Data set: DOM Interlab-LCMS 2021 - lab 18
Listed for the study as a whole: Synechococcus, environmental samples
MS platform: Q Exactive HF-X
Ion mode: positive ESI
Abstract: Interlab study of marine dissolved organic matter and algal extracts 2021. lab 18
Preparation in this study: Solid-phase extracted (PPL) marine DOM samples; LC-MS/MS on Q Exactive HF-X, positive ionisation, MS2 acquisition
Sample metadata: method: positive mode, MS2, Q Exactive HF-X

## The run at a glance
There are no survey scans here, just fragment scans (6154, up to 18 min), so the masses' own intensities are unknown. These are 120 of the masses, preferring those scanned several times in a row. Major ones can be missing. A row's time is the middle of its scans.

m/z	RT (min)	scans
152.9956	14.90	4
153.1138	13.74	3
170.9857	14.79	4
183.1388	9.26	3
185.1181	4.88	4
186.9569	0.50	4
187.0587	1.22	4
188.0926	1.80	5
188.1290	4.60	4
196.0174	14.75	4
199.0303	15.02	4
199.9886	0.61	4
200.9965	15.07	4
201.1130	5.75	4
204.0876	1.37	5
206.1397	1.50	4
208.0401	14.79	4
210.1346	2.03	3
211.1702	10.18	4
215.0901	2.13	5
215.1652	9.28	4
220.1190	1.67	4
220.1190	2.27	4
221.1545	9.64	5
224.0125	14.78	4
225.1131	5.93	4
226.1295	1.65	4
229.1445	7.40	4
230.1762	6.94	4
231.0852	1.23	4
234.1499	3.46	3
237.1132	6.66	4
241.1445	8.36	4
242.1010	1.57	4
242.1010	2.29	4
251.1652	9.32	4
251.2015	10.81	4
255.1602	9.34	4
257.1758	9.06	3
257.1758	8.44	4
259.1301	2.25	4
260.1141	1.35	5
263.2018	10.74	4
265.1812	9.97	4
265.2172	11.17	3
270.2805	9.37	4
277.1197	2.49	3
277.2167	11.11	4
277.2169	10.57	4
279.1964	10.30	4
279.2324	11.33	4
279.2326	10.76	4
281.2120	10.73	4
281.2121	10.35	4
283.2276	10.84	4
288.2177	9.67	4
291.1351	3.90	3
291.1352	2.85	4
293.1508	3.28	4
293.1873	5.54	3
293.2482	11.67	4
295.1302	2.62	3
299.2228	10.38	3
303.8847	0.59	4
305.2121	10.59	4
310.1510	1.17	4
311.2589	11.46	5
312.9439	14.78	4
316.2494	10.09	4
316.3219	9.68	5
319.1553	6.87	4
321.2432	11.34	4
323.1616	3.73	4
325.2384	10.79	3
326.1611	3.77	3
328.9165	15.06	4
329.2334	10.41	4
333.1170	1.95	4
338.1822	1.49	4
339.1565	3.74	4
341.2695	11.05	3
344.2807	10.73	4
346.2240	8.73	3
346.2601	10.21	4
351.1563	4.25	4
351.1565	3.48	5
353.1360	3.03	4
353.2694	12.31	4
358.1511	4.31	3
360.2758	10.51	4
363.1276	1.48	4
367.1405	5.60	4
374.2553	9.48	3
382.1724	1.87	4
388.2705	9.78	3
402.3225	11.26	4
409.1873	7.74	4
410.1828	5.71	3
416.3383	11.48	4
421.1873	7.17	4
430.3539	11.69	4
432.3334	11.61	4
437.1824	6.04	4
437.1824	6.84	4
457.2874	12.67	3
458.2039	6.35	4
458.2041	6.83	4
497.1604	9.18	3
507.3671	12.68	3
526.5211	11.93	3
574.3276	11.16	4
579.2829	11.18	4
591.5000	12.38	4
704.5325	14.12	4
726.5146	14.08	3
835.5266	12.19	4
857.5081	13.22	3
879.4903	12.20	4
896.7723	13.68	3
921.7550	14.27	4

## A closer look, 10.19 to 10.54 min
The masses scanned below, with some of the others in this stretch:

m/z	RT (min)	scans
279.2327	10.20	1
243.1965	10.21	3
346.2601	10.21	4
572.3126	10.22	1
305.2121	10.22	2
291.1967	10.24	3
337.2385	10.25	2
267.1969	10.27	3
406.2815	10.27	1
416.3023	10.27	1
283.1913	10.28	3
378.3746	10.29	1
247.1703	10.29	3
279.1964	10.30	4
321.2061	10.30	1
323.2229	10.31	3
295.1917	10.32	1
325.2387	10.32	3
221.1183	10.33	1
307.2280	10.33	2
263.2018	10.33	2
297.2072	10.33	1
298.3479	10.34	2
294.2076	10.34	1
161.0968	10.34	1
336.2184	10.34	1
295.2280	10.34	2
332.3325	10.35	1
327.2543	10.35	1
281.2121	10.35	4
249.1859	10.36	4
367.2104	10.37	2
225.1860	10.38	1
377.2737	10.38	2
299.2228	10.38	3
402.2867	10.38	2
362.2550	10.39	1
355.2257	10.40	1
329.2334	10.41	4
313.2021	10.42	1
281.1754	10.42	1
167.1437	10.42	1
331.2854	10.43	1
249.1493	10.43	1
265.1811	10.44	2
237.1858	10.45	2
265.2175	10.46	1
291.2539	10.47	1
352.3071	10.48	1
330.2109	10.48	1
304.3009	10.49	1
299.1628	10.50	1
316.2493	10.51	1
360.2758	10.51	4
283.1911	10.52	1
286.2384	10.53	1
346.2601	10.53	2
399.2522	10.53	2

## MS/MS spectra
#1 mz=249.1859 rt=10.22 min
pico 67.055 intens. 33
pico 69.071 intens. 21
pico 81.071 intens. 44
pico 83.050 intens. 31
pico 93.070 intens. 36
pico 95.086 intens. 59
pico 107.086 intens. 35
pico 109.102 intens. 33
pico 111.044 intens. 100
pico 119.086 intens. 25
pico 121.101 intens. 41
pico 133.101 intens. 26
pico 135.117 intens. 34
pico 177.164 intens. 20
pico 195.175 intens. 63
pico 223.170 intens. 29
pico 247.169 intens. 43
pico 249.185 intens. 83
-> Composition C16H25O2+; not identified further. (p = 0.99).
Fragment ions:
  67.055 C5H7+ (loss of C11H18O2)
  69.071 C5H9+ (loss of C11H16O2)
  81.071 C6H9+ (loss of C10H16O2)
  83.050 C5H7O+ (loss of C11H18O)
  93.070 C7H9+ (loss of C9H16O2)
  95.086 C7H11+ (loss of C9H14O2)
  107.086 C8H11+ (loss of C8H14O2)
  109.102 C8H13+ (loss of C8H12O2)
  111.044 C6H7O2+ (loss of C10H18)
  119.086 C9H11+ (loss of C7H14O2)
  133.101 C10H13+ (loss of C6H12O2)
  135.117 C10H15+ (loss of C6H10O2)
  177.164 C13H21+ (loss of C3H4O2)
  195.175 C13H23O+ (loss of C3H2O)
  223.170 C14H23O2+ (loss of C2H2)
  249.185 C16H25O2+ precursor

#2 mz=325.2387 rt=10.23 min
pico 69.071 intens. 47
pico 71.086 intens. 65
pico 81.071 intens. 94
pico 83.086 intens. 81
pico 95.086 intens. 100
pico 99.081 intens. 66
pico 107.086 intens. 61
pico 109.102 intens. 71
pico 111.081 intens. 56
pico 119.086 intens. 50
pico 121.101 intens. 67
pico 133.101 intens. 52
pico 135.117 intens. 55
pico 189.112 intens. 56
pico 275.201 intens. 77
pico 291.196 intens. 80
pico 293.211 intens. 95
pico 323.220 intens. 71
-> Likely formula C19H32O4 ([M+H]+, ion C19H33O4+). (p = 0.92).
Fragment ions:
  69.071 C5H9+
  71.086 C5H11+
  81.071 C6H9+
  83.086 C6H11+
  95.086 C7H11+
  99.081 C6H11O+
  107.086 C8H11+
  109.102 C8H13+
  111.081 C7H11O+
  119.086 C9H11+
  133.101 C10H13+ (loss of C9H20O4)
  135.117 C10H15+ (loss of C9H18O4)
  189.112 C9H17O4+ (loss of C10H16)
  275.201 C18H27O2+
  291.196 C18H27O3+
  293.211 C18H29O3+ (loss of CH4O)

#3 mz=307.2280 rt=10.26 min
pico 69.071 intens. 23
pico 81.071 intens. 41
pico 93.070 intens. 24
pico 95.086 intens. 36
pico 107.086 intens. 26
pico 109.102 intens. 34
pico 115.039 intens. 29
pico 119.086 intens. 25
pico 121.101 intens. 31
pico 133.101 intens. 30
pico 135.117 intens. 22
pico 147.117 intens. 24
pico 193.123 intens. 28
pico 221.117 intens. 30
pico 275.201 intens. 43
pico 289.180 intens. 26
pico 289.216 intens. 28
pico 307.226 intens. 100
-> Composition C19H31O3+; not identified further. (p = 1.00).
Fragment ions:
  69.071 C5H9+
  81.071 C6H9+
  93.070 C7H9+
  95.086 C7H11+
  107.086 C8H11+
  109.102 C8H13+ (loss of C11H18O3)
  115.039 C5H7O3+ (loss of C14H24)
  119.086 C9H11+ (loss of C10H20O3)
  133.101 C10H13+ (loss of C9H18O3)
  135.117 C10H15+ (loss of C9H16O3)
  147.117 C11H15+ (loss of C8H16O3)
  193.123 C12H17O2+ (loss of C7H14O)
  221.117 C13H17O3+ (loss of C6H14)
  275.201 C18H27O2+ (loss of CH4O)
  289.216 C19H29O2+ (loss of H2O)
  307.226 C19H31O3+ precursor

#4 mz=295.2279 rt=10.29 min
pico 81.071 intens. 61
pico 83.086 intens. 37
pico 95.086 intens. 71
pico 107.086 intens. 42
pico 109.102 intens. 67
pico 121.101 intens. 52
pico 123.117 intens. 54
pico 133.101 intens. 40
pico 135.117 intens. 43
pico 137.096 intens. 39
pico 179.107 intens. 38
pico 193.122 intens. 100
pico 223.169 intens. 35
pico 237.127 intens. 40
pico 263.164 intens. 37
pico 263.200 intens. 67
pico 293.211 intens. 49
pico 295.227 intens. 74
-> Composition C18H31O3+; not identified further. (p = 1.00).
Fragment ions:
  81.071 C6H9+
  83.086 C6H11+
  95.086 C7H11+
  107.086 C8H11+ (loss of C10H20O3)
  109.102 C8H13+ (loss of C10H18O3)
  123.117 C9H15+ (loss of C9H16O3)
  133.101 C10H13+ (loss of C8H18O3)
  135.117 C10H15+ (loss of C8H16O3)
  137.096 C9H13O+ (loss of C9H18O2)
  179.107 C11H15O2+ (loss of C7H16O)
  193.122 C12H17O2+ (loss of C6H14O)
  223.169 C14H23O2+ (loss of C4H8O)
  263.200 C17H27O2+ (loss of CH4O)
  295.227 C18H31O3+ precursor

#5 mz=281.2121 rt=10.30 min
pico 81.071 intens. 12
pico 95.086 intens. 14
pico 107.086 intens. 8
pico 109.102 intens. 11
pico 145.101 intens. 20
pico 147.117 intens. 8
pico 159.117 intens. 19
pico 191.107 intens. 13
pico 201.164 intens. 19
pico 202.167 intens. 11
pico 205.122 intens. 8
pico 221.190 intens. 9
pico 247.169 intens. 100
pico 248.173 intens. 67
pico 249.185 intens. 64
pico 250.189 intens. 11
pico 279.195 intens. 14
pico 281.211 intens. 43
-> Likely formula C17H28O3 ([M+H]+, ion C17H29O3+). (p = 0.95).
Fragment ions:
  81.071 C6H9+
  95.086 C7H11+ (loss of C10H18O3)
  107.086 C8H11+ (loss of C9H18O3)
  109.102 C8H13+ (loss of C9H16O3)
  145.101 C11H13+
  147.117 C11H15+ (loss of C6H14O3)
  201.164 C15H21+
  221.190 C15H25O+ (loss of C2H4O2)
  247.169 C16H23O2+
  249.185 C16H25O2+ (loss of CH4O)
  281.211 C17H29O3+ precursor

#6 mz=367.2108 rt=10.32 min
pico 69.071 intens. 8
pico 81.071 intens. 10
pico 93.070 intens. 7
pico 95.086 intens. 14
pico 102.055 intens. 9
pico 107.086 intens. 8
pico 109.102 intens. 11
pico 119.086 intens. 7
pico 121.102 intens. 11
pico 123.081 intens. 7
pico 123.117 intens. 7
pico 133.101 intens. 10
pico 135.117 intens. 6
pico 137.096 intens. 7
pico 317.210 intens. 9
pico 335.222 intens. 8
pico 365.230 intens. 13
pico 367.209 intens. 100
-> Ion formula probably C18H32NaO6+. (p = 0.56).
Fragment ions:
  69.071 C5H9+
  81.071 C6H9+
  93.070 C7H9+
  95.086 C7H11+
  107.086 C8H11+
  109.102 C8H13+
  119.086 C9H11+
  123.081 C8H11O+
  123.117 C9H15+
  133.101 C10H13+
  135.117 C10H15+
  137.096 C9H13O+
  367.209 C18H32NaO6+ precursor

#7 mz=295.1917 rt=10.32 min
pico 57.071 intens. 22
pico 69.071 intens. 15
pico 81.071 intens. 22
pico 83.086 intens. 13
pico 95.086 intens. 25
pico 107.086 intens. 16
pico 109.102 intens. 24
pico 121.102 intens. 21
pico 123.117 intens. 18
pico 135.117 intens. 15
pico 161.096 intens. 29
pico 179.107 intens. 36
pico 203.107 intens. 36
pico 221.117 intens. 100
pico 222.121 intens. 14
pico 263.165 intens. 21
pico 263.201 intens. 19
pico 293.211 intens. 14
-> Likely formula C17H26O4 ([M+H]+, ion C17H27O4+). (p = 0.83).
Fragment ions:
  57.071 C4H9+
  69.071 C5H9+
  81.071 C6H9+
  83.086 C6H11+
  95.086 C7H11+
  107.086 C8H11+ (loss of C9H16O4)
  109.102 C8H13+ (loss of C9H14O4)
  123.117 C9H15+ (loss of C8H12O4)
  135.117 C10H15+ (loss of C7H12O4)
  161.096 C11H13O+ (loss of C6H14O3)
  179.107 C11H15O2+ (loss of C6H12O2)
  221.117 C13H17O3+ (loss of C4H10O)
  263.165 C16H23O3+ (loss of CH4O)

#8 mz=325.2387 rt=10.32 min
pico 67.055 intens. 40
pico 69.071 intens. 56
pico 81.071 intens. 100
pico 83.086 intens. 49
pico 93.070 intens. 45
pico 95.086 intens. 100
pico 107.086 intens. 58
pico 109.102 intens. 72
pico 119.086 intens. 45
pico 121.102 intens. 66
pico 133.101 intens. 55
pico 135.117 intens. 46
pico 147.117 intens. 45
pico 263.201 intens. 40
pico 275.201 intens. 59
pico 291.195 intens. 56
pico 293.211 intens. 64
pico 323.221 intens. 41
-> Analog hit: Sterebin A | CC(=O)C=CC1C(C)(O)C(O)C(O)C2C(C)(C)CCCC21C | [M+H]+ | delta +14.0157 | +CH2. So [M+H]+ of C19H32O4. The scaffold is a hypothesis.
Fragment ions:
  67.055 C5H7+
  69.071 C5H9+
  81.071 C6H9+
  83.086 C6H11+
  93.070 C7H9+
  95.086 C7H11+
  107.086 C8H11+
  109.102 C8H13+
  119.086 C9H11+
  133.101 C10H13+ (loss of C9H20O4)
  135.117 C10H15+ (loss of C9H18O4)
  147.117 C11H15+ (loss of C8H18O4)

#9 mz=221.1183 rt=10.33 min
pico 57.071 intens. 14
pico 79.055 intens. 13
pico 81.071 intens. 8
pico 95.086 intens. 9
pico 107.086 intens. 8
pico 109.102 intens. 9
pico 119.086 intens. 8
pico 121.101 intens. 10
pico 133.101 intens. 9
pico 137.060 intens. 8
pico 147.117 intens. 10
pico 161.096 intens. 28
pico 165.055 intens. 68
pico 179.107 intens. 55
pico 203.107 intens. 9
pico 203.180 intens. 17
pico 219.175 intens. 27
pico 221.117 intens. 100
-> Composition C13H17O3+; not identified further. (p = 1.00).
Fragment ions:
  57.071 C4H9+ (loss of C9H8O3)
  79.055 C6H7+ (loss of C7H10O3)
  81.071 C6H9+ (loss of C7H8O3)
  95.086 C7H11+ (loss of C6H6O3)
  107.086 C8H11+ (loss of C5H6O3)
  109.102 C8H13+ (loss of C5H4O3)
  119.086 C9H11+ (loss of C4H6O3)
  133.101 C10H13+ (loss of C3H4O3)
  137.060 C8H9O2+ (loss of C5H8O)
  147.117 C11H15+ (loss of C2H2O3)
  161.096 C11H13O+ (loss of C2H4O2)
  165.055 C9H9O3+ (loss of C4H8)
  179.107 C11H15O2+ (loss of C2H2O)
  203.107 C13H15O2+ (loss of H2O)
  221.117 C13H17O3+ precursor

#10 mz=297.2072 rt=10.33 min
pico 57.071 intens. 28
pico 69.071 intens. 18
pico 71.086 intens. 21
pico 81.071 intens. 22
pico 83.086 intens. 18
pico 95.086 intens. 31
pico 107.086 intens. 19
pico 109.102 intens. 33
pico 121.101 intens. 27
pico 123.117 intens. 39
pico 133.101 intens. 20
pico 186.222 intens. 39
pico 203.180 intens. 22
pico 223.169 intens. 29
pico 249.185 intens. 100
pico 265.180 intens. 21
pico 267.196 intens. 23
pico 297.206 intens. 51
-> Ion formula probably C17H29O4+. (p = 0.86).
Fragment ions:
  57.071 C4H9+
  69.071 C5H9+
  71.086 C5H11+
  81.071 C6H9+
  83.086 C6H11+
  95.086 C7H11+
  107.086 C8H11+ (loss of C9H18O4)
  109.102 C8H13+ (loss of C9H16O4)
  123.117 C9H15+ (loss of C8H14O4)
  133.101 C10H13+ (loss of C7H16O4)
  203.180 C15H23+ (loss of C2H6O4)
  223.169 C14H23O2+ (loss of C3H6O2)
  249.185 C16H25O2+ (loss of CH4O2)
  265.180 C16H25O3+ (loss of CH4O)
  267.196 C16H27O3+ (loss of CH2O)
  297.206 C17H29O4+ precursor

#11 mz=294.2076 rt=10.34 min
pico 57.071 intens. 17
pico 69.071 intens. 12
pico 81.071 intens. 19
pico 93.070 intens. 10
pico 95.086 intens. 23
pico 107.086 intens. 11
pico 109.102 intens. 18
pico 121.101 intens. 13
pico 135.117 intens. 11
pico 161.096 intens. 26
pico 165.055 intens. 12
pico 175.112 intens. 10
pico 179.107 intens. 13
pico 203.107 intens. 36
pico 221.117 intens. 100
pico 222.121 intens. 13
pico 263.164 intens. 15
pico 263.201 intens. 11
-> Composition C17H28NO3+; not identified further. (p = 0.98).
Fragment ions:
  57.071 C4H9+
  69.071 C5H9+
  81.071 C6H9+
  93.070 C7H9+
  95.086 C7H11+ (loss of C10H17NO3)
  107.086 C8H11+ (loss of C9H17NO3)
  109.102 C8H13+ (loss of C9H15NO3)
  135.117 C10H15+ (loss of C7H13NO3)
  161.096 C11H13O+ (loss of C6H15NO2)
  165.055 C9H9O3+ (loss of C8H19N)
  175.112 C12H15O+ (loss of C5H13NO2)
  179.107 C11H15O2+ (loss of C6H13NO)
  221.117 C13H17O3+ (loss of C4H11N)
  263.164 C16H23O3+ (loss of CH5N)

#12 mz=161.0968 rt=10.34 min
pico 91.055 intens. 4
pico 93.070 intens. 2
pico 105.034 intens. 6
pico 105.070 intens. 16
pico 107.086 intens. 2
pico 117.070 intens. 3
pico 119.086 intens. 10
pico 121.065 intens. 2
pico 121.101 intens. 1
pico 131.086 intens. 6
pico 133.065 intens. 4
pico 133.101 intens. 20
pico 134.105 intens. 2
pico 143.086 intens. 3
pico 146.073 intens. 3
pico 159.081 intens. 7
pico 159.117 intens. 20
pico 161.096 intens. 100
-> Composition C11H13O+; not identified further. (p = 1.00).
Fragment ions:
  91.055 C7H7+ (loss of C4H6O)
  93.070 C7H9+ (loss of C4H4O)
  105.034 C7H5O+ (loss of C4H8)
  105.070 C8H9+ (loss of C3H4O)
  107.086 C8H11+ (loss of C3H2O)
  117.070 C9H9+ (loss of C2H4O)
  119.086 C9H11+ (loss of C2H2O)
  121.065 C8H9O+ (loss of C3H4)
  131.086 C10H11+ (loss of CH2O)
  133.065 C9H9O+ (loss of C2H4)
  133.101 C10H13+ (loss of CO)
  143.086 C11H11+ (loss of H2O)
  146.073 C10H10O+•
  161.096 C11H13O+ precursor

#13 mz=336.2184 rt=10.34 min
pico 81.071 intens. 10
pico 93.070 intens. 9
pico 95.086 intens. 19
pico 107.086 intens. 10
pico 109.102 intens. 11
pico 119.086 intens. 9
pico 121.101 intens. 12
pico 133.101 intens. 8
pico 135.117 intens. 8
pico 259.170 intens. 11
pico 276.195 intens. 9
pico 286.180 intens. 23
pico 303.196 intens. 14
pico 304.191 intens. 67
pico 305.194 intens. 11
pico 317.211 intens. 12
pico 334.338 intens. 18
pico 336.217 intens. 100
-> Composition C19H30NO4+; not identified further. (p = 0.96).
Fragment ions:
  81.071 C6H9+
  93.070 C7H9+
  95.086 C7H11+
  107.086 C8H11+
  109.102 C8H13+
  119.086 C9H11+
  133.101 C10H13+
  135.117 C10H15+
  259.170 C17H23O2+ (loss of C2H7NO2)
  276.195 C17H26NO2+ (loss of C2H4O2)
  286.180 C18H24NO2+
  304.191 C18H26NO3+ (loss of CH4O)
  336.217 C19H30NO4+ precursor

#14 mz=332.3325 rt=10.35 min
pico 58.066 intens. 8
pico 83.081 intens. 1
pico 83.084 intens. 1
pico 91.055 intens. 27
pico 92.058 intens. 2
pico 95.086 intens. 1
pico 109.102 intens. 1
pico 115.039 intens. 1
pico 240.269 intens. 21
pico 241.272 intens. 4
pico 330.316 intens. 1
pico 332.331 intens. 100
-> Composition C23H42N+; not identified further. (p = 1.00). Likely class: Benzene and substituted derivatives.
Fragment ions:
  58.066 C3H8N+
  91.055 C7H7+
  240.269 C16H34N+ (loss of C7H8)
  332.331 C23H42N+ precursor

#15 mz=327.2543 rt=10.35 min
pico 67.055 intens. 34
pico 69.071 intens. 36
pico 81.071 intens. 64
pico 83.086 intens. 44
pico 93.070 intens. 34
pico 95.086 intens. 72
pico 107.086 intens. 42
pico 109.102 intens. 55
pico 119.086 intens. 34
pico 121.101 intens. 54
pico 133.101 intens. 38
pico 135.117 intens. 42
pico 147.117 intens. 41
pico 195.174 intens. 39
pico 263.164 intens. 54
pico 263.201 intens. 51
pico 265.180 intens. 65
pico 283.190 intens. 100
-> Likely formula C19H34O4 ([M+H]+, ion C19H35O4+). (p = 0.83).
Fragment ions:
  67.055 C5H7+
  69.071 C5H9+
  81.071 C6H9+
  83.086 C6H11+
  93.070 C7H9+
  95.086 C7H11+
  107.086 C8H11+
  109.102 C8H13+
  119.086 C9H11+
  133.101 C10H13+
  135.117 C10H15+ (loss of C9H20O4)
  147.117 C11H15+
  195.174 C13H23O+ (loss of C6H12O3)
  263.201 C17H27O2+
  265.180 C16H25O3+
  283.190 C16H27O4+ (loss of C3H8)

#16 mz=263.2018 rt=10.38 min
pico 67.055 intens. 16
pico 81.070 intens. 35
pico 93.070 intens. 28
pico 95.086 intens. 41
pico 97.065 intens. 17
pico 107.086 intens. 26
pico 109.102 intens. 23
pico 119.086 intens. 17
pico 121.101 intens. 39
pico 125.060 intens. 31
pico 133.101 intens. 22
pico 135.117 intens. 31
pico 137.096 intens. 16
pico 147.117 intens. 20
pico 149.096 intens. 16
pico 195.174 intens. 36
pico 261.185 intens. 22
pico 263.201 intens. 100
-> Comes out with scan 5, and the two masses fit one molecule, C17H28O3, as [M+H]+ there and [M+H-H2O]+ here. That would make the ion C17H27O2+.
Fragment ions:
  67.055 C5H7+ (loss of C12H20O2)
  81.070 C6H9+ (loss of C11H18O2)
  93.070 C7H9+ (loss of C10H18O2)
  95.086 C7H11+ (loss of C10H16O2)
  97.065 C6H9O+ (loss of C11H18O)
  107.086 C8H11+ (loss of C9H16O2)
  109.102 C8H13+ (loss of C9H14O2)
  119.086 C9H11+ (loss of C8H16O2)
  125.060 C7H9O2+ (loss of C10H18)
  133.101 C10H13+ (loss of C7H14O2)
  135.117 C10H15+ (loss of C7H12O2)
  137.096 C9H13O+ (loss of C8H14O)
  147.117 C11H15+ (loss of C6H12O2)
  149.096 C10H13O+ (loss of C7H14O)
  195.174 C13H23O+ (loss of C4H4O)
  263.201 C17H27O2+ precursor

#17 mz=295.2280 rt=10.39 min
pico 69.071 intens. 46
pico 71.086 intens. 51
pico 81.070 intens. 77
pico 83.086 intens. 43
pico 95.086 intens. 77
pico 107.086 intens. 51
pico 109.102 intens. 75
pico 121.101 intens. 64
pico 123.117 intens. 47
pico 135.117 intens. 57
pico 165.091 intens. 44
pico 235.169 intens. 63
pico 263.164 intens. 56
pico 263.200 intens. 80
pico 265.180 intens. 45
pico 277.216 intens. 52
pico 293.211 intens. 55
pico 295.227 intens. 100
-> Composition C18H31O3+; not identified further. (p = 1.00).
Fragment ions:
  69.071 C5H9+
  71.086 C5H11+
  81.070 C6H9+
  83.086 C6H11+
  95.086 C7H11+
  107.086 C8H11+ (loss of C10H20O3)
  109.102 C8H13+ (loss of C10H18O3)
  123.117 C9H15+ (loss of C9H16O3)
  135.117 C10H15+ (loss of C8H16O3)
  165.091 C10H13O2+ (loss of C8H18O)
  235.169 C15H23O2+ (loss of C3H8O)
  263.200 C17H27O2+ (loss of CH4O)
  265.180 C16H25O3+ (loss of C2H6)
  277.216 C18H29O2+ (loss of H2O)
  295.227 C18H31O3+ precursor

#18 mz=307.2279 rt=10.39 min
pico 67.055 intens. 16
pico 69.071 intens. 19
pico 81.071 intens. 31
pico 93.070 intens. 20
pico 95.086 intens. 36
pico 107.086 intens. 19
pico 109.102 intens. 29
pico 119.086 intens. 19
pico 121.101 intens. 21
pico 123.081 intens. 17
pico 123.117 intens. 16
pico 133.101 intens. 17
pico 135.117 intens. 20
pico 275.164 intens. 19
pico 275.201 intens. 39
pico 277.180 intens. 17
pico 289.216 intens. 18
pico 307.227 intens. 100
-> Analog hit: FA 18:3;O2 | [M+H-H2O]+ | delta +14.0157 | +CH2. Ion formula C19H31O3+. The scaffold is a hypothesis.
Fragment ions:
  67.055 C5H7+
  69.071 C5H9+
  81.071 C6H9+
  93.070 C7H9+
  95.086 C7H11+
  107.086 C8H11+
  109.102 C8H13+ (loss of C11H18O3)
  119.086 C9H11+ (loss of C10H20O3)
  123.081 C8H11O+ (loss of C11H20O2)
  123.117 C9H15+ (loss of C10H16O3)
  133.101 C10H13+ (loss of C9H18O3)
  135.117 C10H15+ (loss of C9H16O3)
  275.201 C18H27O2+ (loss of CH4O)
  289.216 C19H29O2+ (loss of H2O)
  307.227 C19H31O3+ precursor

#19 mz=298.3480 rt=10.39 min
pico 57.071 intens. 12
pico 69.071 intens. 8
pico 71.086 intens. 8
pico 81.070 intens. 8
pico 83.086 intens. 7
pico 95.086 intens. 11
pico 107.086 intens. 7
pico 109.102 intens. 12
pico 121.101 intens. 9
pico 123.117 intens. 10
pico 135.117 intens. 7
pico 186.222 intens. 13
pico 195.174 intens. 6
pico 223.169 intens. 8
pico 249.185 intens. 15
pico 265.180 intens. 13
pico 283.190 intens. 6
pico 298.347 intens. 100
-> Ion formula probably C20H44N+.

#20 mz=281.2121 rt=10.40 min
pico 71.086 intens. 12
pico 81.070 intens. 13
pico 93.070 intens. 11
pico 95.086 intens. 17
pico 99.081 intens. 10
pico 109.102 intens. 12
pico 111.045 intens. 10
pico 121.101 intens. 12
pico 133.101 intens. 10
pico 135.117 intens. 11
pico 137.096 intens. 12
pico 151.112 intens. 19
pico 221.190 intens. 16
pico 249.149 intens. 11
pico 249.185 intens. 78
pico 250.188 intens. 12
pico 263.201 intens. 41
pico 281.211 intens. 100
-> Composition C17H29O3+; not identified further. Possibly formed in the source. (p = 1.00).
Fragment ions:
  71.086 C5H11+
  81.070 C6H9+
  93.070 C7H9+ (loss of C10H20O3)
  95.086 C7H11+ (loss of C10H18O3)
  99.081 C6H11O+ (loss of C11H18O2)
  109.102 C8H13+ (loss of C9H16O3)
  111.045 C6H7O2+ (loss of C11H22O)
  133.101 C10H13+ (loss of C7H16O3)
  135.117 C10H15+ (loss of C7H14O3)
  137.096 C9H13O+ (loss of C8H16O2)
  151.112 C10H15O+ (loss of C7H14O2)
  221.190 C15H25O+ (loss of C2H4O2)
  249.185 C16H25O2+ (loss of CH4O)
  263.201 C17H27O2+ (loss of H2O)
  281.211 C17H29O3+ precursor

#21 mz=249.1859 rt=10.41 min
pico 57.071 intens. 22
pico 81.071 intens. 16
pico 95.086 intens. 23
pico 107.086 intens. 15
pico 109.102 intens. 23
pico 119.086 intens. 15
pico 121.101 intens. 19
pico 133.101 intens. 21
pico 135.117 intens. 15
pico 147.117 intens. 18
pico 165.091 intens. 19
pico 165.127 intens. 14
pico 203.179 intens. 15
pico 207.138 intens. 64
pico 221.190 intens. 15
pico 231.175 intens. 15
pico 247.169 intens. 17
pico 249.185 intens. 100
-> Composition C16H25O2+; not identified further. (p = 1.00).
Fragment ions:
  57.071 C4H9+ (loss of C12H16O2)
  81.071 C6H9+ (loss of C10H16O2)
  95.086 C7H11+ (loss of C9H14O2)
  107.086 C8H11+ (loss of C8H14O2)
  109.102 C8H13+ (loss of C8H12O2)
  119.086 C9H11+ (loss of C7H14O2)
  133.101 C10H13+ (loss of C6H12O2)
  135.117 C10H15+ (loss of C6H10O2)
  147.117 C11H15+ (loss of C5H10O2)
  165.091 C10H13O2+ (loss of C6H12)
  165.127 C11H17O+ (loss of C5H8O)
  203.179 C15H23+ (loss of CH2O2)
  207.138 C13H19O2+ (loss of C3H6)
  221.190 C15H25O+ (loss of CO)
  231.175 C16H23O+ (loss of H2O)
  249.185 C16H25O2+ precursor

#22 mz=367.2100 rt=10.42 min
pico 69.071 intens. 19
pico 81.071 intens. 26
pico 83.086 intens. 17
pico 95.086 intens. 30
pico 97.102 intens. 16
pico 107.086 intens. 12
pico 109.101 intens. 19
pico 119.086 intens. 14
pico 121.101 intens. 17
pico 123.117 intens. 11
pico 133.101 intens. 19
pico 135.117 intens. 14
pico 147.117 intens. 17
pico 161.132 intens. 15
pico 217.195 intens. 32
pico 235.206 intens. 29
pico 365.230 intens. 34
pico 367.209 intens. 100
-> Likely formula C18H32O6 ([M+Na]+, ion C18H32NaO6+). (p = 0.86). Likely class: Fatty Acyls. This ion alone may not settle the call.
Fragment ions:
  69.071 C5H9+
  81.071 C6H9+
  83.086 C6H11+
  95.086 C7H11+
  97.102 C7H13+
  107.086 C8H11+
  109.101 C8H13+
  119.086 C9H11+
  123.117 C9H15+
  133.101 C10H13+
  135.117 C10H15+
  147.117 C11H15+
  161.132 C12H17+
  217.195 C16H25+
  235.206 C16H27O+ (loss of C2H5NaO5)
  367.209 C18H32NaO6+ precursor

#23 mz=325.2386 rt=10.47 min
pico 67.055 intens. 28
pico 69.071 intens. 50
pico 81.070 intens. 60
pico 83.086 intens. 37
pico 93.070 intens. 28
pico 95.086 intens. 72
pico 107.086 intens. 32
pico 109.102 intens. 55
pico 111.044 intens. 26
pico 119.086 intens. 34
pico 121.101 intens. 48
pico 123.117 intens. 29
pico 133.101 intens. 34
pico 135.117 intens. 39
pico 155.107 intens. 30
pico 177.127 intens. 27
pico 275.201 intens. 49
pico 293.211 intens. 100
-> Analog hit: FA 18:2;O3 | [M+H-H2O]+ | delta +14.0157 | +CH2. That gives C19H33O4+. The scaffold is a hypothesis.
Fragment ions:
  67.055 C5H7+
  69.071 C5H9+
  81.070 C6H9+
  83.086 C6H11+
  93.070 C7H9+
  95.086 C7H11+
  107.086 C8H11+
  109.102 C8H13+
  119.086 C9H11+
  123.117 C9H15+
  133.101 C10H13+ (loss of C9H20O4)
  135.117 C10H15+ (loss of C9H18O4)
  177.127 C12H17O+ (loss of C7H16O3)
  275.201 C18H27O2+
  293.211 C18H29O3+ (loss of CH4O)

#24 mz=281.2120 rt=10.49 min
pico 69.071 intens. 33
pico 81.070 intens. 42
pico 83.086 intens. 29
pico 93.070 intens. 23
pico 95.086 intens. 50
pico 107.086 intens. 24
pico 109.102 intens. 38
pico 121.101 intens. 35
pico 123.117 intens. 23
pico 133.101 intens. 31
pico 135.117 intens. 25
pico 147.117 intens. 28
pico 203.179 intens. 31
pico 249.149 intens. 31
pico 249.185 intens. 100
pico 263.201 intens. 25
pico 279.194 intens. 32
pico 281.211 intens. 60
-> Composition C17H29O3+; not identified further. Possibly formed in the source. (p = 1.00).
Fragment ions:
  69.071 C5H9+
  81.070 C6H9+
  83.086 C6H11+ (loss of C11H18O3)
  93.070 C7H9+ (loss of C10H20O3)
  95.086 C7H11+ (loss of C10H18O3)
  107.086 C8H11+ (loss of C9H18O3)
  109.102 C8H13+ (loss of C9H16O3)
  123.117 C9H15+ (loss of C8H14O3)
  133.101 C10H13+ (loss of C7H16O3)
  135.117 C10H15+ (loss of C7H14O3)
  147.117 C11H15+ (loss of C6H14O3)
  203.179 C15H23+ (loss of C2H6O3)
  249.185 C16H25O2+ (loss of CH4O)
  263.201 C17H27O2+ (loss of H2O)
  281.211 C17H29O3+ precursor

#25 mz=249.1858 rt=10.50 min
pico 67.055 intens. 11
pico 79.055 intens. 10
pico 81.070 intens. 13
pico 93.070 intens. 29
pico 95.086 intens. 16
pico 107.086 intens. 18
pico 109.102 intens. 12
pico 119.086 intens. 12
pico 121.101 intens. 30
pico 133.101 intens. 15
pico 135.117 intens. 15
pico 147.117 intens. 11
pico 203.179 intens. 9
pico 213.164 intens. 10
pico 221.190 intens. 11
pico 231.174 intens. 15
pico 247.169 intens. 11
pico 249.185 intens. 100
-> Composition C16H25O2+; not identified further. (p = 1.00).
Fragment ions:
  67.055 C5H7+ (loss of C11H18O2)
  79.055 C6H7+ (loss of C10H18O2)
  81.070 C6H9+ (loss of C10H16O2)
  93.070 C7H9+ (loss of C9H16O2)
  95.086 C7H11+ (loss of C9H14O2)
  107.086 C8H11+ (loss of C8H14O2)
  109.102 C8H13+ (loss of C8H12O2)
  119.086 C9H11+ (loss of C7H14O2)
  133.101 C10H13+ (loss of C6H12O2)
  135.117 C10H15+ (loss of C6H10O2)
  147.117 C11H15+ (loss of C5H10O2)
  203.179 C15H23+ (loss of CH2O2)
  213.164 C16H21+ (loss of 2 H2O)
  221.190 C15H25O+ (loss of CO)
  231.174 C16H23O+ (loss of H2O)
  249.185 C16H25O2+ precursor

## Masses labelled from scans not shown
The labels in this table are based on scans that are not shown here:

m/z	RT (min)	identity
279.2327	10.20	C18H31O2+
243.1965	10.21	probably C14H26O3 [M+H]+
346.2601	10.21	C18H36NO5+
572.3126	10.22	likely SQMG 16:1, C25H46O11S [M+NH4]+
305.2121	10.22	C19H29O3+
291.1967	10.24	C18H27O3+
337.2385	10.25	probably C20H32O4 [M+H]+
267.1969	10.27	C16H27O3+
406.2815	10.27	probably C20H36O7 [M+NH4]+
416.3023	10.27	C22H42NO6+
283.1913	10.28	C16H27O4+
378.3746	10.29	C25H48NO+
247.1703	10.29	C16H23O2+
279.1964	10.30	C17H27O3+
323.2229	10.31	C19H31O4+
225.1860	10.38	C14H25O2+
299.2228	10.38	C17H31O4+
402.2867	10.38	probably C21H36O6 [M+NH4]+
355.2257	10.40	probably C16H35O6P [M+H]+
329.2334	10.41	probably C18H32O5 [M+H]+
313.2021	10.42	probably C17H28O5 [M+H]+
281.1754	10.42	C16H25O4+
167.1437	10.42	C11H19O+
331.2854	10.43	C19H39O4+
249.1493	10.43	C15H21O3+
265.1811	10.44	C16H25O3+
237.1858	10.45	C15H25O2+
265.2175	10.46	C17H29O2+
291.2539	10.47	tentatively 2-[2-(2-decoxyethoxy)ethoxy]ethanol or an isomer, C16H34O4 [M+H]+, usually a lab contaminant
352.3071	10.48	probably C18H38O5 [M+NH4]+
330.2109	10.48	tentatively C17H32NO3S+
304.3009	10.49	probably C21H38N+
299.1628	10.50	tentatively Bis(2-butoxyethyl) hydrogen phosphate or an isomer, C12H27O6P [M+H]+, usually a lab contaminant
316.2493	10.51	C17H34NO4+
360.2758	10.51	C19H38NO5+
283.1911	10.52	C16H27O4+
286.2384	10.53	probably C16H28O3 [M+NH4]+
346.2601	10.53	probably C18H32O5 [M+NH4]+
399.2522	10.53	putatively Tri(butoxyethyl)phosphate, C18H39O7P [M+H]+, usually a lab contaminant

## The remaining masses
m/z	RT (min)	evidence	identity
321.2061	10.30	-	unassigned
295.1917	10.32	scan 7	probably C17H26O4 [M+H]+
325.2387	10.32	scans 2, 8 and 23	probably C19H32O4 [M+H]+
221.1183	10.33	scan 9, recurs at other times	C13H17O3+ (perhaps background, or a peak's tail)
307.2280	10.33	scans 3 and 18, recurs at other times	C19H31O3+ (perhaps background, or a peak's tail)
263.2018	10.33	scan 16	C17H27O2+
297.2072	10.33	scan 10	tentatively C17H29O4+
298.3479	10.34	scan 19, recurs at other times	tentatively C20H44N+ (perhaps background, or a peak's tail)
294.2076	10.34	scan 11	C17H28NO3+
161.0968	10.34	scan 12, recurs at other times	C11H13O+ (perhaps background, or a peak's tail)
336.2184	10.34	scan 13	C19H30NO4+
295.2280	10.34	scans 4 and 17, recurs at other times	C18H31O3+ (perhaps background, or a peak's tail)
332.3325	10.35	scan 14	C23H42N+
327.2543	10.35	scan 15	probably C19H34O4 [M+H]+
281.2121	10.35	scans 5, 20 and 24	probably C17H28O3 [M+H]+
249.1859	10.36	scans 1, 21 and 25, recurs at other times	C16H25O2+ (perhaps background, or a peak's tail)
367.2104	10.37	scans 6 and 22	probably C18H32O6 [M+Na]+
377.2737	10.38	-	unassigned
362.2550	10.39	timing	probably [M+NH4]+ of the molecule that gives 367.2104 (C18H32O6)

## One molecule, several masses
- At 10.37 min, 2 masses probably come from one molecule, C18H32O6: 367.2104 [M+Na]+ and 362.2550 [M+NH4]+.